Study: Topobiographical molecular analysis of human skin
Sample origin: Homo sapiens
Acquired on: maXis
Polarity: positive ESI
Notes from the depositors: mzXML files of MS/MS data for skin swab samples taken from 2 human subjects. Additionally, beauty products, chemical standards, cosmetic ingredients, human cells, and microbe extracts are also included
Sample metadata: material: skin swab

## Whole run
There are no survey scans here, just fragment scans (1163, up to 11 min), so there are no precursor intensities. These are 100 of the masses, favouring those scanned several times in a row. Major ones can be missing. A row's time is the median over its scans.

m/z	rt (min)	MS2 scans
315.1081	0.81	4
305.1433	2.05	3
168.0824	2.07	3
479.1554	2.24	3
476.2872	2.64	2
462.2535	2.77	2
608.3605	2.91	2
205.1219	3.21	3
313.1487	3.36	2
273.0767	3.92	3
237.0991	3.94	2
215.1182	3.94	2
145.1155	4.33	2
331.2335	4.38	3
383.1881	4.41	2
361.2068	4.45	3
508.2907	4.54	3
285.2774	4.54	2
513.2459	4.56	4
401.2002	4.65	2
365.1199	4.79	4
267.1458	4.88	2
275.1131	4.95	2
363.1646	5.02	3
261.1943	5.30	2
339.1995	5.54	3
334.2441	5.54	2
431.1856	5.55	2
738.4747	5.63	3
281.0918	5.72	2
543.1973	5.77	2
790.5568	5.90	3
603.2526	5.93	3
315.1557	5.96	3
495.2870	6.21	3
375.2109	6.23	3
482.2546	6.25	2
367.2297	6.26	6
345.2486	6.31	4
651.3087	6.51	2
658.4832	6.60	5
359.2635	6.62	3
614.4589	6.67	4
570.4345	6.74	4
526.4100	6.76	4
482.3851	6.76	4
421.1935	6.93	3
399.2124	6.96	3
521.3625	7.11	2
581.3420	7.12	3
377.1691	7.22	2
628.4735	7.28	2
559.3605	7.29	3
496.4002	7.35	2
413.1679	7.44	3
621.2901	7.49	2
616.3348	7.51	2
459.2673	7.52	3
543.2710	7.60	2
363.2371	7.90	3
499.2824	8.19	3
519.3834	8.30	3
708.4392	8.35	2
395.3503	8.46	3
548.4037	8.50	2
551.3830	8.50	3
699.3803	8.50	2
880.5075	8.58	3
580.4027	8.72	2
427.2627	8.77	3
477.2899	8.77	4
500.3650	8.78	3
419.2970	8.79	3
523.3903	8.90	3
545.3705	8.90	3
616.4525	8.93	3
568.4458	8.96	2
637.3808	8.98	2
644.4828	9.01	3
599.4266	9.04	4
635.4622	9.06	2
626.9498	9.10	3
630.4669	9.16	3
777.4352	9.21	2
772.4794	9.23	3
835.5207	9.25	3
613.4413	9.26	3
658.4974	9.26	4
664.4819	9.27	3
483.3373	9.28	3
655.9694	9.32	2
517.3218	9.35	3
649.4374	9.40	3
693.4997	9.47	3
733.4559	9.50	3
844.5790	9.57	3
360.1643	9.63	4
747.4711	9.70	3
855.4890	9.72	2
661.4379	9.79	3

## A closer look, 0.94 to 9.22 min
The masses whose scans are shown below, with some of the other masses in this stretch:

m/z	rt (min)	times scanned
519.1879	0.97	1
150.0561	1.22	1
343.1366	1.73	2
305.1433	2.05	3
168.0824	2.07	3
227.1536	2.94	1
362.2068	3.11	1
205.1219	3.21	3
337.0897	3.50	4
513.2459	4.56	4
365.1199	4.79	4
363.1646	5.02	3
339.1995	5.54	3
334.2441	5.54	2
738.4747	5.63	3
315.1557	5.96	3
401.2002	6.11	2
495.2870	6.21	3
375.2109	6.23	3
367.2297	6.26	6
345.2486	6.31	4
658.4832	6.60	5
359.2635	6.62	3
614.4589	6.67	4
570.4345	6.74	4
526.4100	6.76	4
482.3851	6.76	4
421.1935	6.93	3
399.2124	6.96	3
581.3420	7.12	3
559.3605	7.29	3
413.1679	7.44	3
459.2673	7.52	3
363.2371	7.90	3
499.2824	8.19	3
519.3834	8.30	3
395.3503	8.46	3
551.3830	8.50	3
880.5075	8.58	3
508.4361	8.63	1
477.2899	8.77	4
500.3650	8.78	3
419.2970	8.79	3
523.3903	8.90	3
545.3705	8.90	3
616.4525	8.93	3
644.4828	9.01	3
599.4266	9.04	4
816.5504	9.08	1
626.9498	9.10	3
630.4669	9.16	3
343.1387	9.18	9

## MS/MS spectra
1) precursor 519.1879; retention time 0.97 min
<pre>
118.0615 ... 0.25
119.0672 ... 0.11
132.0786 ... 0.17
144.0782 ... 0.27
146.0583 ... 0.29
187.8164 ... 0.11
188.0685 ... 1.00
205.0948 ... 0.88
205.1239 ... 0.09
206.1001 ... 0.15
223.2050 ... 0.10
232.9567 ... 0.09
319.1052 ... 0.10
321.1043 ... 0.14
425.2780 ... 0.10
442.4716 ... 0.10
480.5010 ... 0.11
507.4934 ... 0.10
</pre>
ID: Likely formula C27H26N4O7 ([M+H]+, ion C27H27N4O7+). (p = 0.75).
Chance of each structure for C27H26N4O7 [M+H]+: O=C(CNC(=O)c1c(O)c2ccccc2n(OCC2CC2)c1=O)NC(Cc1c[nH]c2ccccc12)C(=O)O (in silico), p=13% | not listed, p=87%
Peaks: m/z 118.0615 C3H8N3O2+ | m/z 132.0786 C9H10N+ | m/z 144.0782 C10H10N+ | m/z 146.0583 C9H8NO+ | m/z 188.0685 C11H10NO2+ | m/z 205.0948 C11H13N2O2+

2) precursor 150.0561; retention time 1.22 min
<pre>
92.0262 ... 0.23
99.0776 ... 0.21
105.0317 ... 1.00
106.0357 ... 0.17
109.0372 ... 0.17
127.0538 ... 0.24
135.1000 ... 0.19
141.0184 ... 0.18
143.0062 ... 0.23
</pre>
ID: Best ion formula, uncertain: C8H8NO2+. This scan alone may not settle the call.

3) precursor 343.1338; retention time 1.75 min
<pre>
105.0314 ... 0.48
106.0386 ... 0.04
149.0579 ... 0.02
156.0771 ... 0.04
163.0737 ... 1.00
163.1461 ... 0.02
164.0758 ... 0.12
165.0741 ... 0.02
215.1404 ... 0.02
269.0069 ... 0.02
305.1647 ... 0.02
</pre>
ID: Best ion formula, uncertain: C16H23O8+. (p = 0.65).
Chance of each structure for C16H22O8 [M+H]+: O=C(OCCCOC1OC(CO)C(O)C(O)C1O)c1ccccc1 (in silico), p=10% | not listed, p=90%
Peaks: m/z 105.0314 C7H5O+ | m/z 163.0737 C10H11O2+

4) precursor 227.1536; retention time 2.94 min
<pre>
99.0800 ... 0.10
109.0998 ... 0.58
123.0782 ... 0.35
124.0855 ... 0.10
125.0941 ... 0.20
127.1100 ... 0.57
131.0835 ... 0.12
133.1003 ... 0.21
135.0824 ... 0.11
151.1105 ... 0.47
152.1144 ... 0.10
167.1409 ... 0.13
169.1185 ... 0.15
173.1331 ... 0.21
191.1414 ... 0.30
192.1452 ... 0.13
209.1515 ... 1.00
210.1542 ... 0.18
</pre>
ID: Best ion formula, uncertain: C15H19N2+. This spectrum alone may not be enough to confirm it. Some main peaks are unassigned, so the spectrum may be mixed.

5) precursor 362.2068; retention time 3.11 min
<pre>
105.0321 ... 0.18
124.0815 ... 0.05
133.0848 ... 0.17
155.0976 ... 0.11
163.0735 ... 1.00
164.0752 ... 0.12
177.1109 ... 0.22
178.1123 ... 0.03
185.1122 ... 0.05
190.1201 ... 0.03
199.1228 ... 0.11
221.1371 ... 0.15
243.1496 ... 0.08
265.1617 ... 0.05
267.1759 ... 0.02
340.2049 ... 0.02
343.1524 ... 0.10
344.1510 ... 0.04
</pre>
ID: Best ion formula, uncertain: C19H28N3O4+. This ion alone may not settle the call. (p = 0.59).
Peaks: m/z 105.0321 C7H5O+ | m/z 163.0735 C10H11O2+ | m/z 199.1228 C13H15N2+ | m/z 243.1496 C15H19N2O+

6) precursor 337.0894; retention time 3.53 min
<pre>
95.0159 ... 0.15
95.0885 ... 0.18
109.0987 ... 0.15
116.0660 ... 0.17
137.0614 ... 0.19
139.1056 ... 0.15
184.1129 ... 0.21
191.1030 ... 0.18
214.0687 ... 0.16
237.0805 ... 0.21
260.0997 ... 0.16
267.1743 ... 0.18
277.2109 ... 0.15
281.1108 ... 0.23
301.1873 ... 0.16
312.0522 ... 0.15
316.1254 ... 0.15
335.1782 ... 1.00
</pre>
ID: Best ion formula, uncertain: C14H18NaO8+. This spectrum alone may not be enough to confirm it.

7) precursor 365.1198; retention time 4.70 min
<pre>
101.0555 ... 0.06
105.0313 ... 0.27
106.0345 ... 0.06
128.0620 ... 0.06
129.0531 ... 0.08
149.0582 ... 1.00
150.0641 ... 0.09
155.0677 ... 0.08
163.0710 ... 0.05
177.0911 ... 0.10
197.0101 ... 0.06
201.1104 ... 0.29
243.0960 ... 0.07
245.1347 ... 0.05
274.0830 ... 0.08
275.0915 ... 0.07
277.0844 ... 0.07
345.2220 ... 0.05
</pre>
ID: Best ion formula, uncertain: C16H22NaO8+. This ion alone may not settle the call. (p = 0.50).
Peaks: m/z 163.0710 C8H12NaO2+ | m/z 177.0911 C11H13O2+ | m/z 243.0960 C13H16NaO3+ | m/z 275.0915 C15H15O5+

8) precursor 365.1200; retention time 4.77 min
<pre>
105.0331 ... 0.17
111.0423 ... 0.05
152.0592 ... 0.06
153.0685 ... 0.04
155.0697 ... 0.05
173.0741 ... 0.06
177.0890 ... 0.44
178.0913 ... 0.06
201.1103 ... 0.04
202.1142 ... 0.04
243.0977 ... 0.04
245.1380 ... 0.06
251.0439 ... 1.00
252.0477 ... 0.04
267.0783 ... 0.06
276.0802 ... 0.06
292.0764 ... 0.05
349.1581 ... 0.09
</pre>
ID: Best ion formula, uncertain: C16H22NaO8+. This ion alone may not settle the call.

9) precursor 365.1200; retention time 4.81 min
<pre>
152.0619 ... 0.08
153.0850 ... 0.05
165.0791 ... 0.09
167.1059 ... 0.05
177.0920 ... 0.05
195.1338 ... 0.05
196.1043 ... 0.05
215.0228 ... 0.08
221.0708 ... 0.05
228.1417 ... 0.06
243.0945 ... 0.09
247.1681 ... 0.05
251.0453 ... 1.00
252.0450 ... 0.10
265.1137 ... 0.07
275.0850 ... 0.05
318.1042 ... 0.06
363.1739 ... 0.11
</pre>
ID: Best ion formula, uncertain: C16H22NaO8+. This ion alone may not settle the call.

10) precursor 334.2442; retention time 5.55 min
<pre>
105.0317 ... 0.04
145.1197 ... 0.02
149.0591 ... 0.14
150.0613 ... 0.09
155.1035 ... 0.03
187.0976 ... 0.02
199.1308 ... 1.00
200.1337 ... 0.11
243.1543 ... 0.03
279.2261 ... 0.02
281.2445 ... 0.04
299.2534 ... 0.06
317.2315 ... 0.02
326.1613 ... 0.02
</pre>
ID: Best ion formula, uncertain: C21H33O3+. The selected precursor is its M+1 isotope peak. (p = 0.51)

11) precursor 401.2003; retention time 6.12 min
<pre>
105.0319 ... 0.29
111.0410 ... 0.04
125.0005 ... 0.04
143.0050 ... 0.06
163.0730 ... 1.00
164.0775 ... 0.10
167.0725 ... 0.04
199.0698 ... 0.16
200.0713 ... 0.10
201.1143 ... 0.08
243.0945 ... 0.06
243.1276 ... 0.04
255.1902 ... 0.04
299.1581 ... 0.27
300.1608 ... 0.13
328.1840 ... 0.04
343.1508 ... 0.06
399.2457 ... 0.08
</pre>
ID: Likely formula C23H28O6 ([M+H]+, ion C23H29O6+). (p = 0.84).
Chance of each structure for C23H28O6 [M+H]+: 2-[2-(2-benzoyloxypropoxy)propoxy]propyl benzoate, CC(COC(=O)c1ccccc1)OCC(C)OCC(C)OC(=O)c1ccccc1, p=48% | 3-[3-(3-benzoyloxypropoxy)propoxy]propyl benzoate, O=C(OCCCOCCCOCCCOC(=O)c1ccccc1)c1ccccc1, p=16% | not listed, p=36%
Peaks: m/z 105.0319 C7H5O+ | m/z 163.0730 C10H11O2+ | m/z 343.1508 C20H23O5+

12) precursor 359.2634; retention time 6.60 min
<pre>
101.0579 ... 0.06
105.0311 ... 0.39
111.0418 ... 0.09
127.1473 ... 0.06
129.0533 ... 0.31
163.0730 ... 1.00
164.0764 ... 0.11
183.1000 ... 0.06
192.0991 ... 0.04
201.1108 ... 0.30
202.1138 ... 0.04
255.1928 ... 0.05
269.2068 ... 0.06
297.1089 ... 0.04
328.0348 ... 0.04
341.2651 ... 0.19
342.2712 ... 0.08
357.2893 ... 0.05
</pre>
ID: Probably not a sample metabolite as such: magnesium adduct ion, MgC17H36N4ONa+. (p = 0.52)

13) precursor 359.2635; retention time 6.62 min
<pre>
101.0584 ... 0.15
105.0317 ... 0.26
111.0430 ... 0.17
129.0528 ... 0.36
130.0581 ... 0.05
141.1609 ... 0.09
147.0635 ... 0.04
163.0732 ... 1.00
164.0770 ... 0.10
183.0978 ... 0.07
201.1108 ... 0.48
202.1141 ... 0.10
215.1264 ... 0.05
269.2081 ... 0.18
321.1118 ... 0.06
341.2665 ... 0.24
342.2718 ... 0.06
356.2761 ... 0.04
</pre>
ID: Probably not a sample metabolite as such: magnesium adduct ion, MgC17H36N4ONa+. (p = 0.52)

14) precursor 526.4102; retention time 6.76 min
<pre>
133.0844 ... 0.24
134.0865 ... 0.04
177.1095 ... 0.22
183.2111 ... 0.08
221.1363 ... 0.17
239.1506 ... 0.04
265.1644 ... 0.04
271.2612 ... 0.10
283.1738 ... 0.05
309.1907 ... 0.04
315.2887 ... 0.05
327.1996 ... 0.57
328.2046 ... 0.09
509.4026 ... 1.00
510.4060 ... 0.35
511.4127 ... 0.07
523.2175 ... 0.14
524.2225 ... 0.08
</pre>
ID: Best ion formula, uncertain: C30H56NO6+. This ion alone may not settle the call. (p = 0.51).
Peaks: m/z 183.2111 C13H27+ | m/z 265.1644 C12H25O6+ | m/z 271.2612 C17H35O2+ | m/z 315.2887 C19H39O3+

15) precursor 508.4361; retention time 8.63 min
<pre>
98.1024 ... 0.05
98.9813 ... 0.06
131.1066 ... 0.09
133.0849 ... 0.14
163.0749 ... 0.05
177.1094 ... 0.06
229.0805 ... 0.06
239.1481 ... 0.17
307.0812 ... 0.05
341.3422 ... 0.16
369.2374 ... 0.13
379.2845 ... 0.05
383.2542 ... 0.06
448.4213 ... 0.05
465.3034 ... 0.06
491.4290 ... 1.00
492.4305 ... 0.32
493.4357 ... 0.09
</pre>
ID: Best ion formula, uncertain: C31H58NO4+. (p = 0.58).
Peaks: m/z 131.1066 C7H15O2+ | m/z 163.0749 C10H11O2+ | m/z 341.3422 C22H45O2+ | m/z 379.2845 C23H39O4+

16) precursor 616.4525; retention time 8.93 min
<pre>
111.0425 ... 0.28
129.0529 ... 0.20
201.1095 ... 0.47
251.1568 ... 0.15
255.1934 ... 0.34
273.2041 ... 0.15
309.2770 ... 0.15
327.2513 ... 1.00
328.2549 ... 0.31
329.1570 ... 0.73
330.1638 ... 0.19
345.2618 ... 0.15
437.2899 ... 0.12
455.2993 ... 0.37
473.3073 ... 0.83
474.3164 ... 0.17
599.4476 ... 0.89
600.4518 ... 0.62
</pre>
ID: Best ion formula, uncertain: C35H63NNaO6+. This ion alone may not settle the call. (p = 0.69).
Peaks: m/z 273.2041 C15H29O4+ | m/z 330.1638 C17H25NNaO4+ | m/z 345.2618 C19H37O5+ | m/z 474.3164 C26H45NNaO5+

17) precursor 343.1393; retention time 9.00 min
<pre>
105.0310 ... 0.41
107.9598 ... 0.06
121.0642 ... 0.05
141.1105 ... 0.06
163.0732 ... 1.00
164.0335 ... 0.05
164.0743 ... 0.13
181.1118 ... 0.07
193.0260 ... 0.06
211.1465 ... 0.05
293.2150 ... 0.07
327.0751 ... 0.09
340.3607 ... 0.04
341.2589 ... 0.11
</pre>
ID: Best ion formula, uncertain: C16H23O8+. This scan alone may not settle the call. (p = 0.73).
Peaks: m/z 121.0642 C8H9O+ | m/z 163.0732 C10H11O2+

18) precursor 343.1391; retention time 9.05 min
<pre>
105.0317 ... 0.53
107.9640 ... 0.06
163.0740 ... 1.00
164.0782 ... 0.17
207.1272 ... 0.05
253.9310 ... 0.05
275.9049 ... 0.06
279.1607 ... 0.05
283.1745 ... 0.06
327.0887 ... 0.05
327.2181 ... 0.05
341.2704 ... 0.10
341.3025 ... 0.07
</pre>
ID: Likely formula C16H22O8 ([M+H]+, ion C16H23O8+). This scan alone may not settle the call. (p = 0.70).
Peaks: m/z 105.0317 C7H5O+ | m/z 163.0740 C10H11O2+

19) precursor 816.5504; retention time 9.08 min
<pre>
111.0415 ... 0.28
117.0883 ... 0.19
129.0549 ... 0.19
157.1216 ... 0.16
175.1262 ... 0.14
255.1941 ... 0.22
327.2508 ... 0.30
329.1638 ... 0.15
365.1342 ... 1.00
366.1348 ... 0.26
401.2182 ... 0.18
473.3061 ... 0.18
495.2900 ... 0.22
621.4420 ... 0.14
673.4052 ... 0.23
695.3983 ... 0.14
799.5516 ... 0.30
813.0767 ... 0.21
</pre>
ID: Likely formula C43H74O13 ([M+NH4]+, ion C43H78NO13+). This scan alone may not settle the call. (p = 0.71).
Peaks: m/z 129.0549 C6H9O3+ | m/z 157.1216 C9H17O2+ | m/z 255.1941 C15H27O3+ | m/z 327.2508 C19H35O4+ | m/z 473.3061 C25H45O8+ | m/z 495.2900 C27H43O8+ | m/z 673.4052 C35H61O12+

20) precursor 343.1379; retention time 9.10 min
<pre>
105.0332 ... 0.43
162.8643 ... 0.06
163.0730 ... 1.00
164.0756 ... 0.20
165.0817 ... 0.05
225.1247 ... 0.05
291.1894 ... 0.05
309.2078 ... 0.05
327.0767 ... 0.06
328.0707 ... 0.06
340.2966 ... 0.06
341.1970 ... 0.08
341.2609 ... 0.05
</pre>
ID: Likely formula C16H22O8 ([M+H]+, ion C16H23O8+). This scan alone may not settle the call. (p = 0.70).
Peaks: m/z 105.0332 C7H5O+ | m/z 163.0730 C10H11O2+

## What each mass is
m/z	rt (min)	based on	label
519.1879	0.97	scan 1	probably C27H26N4O7 [M+H]+
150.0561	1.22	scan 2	tentatively C8H8NO2+
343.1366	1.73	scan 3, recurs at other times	tentatively C16H23O8+ (perhaps background, or a peak's tail)
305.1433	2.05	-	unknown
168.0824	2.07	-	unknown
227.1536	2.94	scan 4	tentatively C15H19N2+ (the spectrum may be mixed)
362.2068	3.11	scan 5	tentatively C19H28N3O4+
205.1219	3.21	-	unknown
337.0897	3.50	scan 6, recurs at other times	tentatively C14H18NaO8+ (perhaps background, or a peak's tail)
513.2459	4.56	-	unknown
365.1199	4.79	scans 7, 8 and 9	tentatively C16H22NaO8+
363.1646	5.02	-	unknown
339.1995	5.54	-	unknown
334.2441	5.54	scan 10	perhaps an isotope peak of C21H33O3+
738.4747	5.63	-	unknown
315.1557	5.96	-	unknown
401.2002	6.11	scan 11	probably C23H28O6 [M+H]+
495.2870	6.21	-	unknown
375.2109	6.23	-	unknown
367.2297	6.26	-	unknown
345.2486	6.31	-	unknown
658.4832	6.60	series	probably an ethoxylated polymer, in a series 44.026 Da apart in neutral mass
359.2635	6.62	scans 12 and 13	probably a magnesium adduct ion
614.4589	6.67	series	probably an ethoxylated polymer, in a series 44.026 Da apart in neutral mass
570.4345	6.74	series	probably an ethoxylated polymer, in a series 44.026 Da apart in neutral mass
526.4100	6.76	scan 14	tentatively C30H56NO6+, in a PEG-type series, so probably a contaminant
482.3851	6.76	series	probably an ethoxylated polymer, in a series 44.026 Da apart in neutral mass
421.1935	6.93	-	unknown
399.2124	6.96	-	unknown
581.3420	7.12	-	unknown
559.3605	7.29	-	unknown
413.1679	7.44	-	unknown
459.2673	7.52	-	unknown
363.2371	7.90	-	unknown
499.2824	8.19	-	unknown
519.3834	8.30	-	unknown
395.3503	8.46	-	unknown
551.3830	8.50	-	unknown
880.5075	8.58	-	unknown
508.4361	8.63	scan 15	tentatively C31H58NO4+
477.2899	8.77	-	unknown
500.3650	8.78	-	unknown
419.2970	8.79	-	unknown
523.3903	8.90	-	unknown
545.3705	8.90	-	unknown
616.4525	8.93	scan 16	tentatively C35H63NNaO6+
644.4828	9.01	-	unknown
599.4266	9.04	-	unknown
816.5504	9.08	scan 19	probably C43H74O13 [M+NH4]+
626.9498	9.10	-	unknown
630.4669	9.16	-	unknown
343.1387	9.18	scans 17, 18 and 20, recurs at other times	probably C16H22O8 [M+H]+ (perhaps background, or a peak's tail)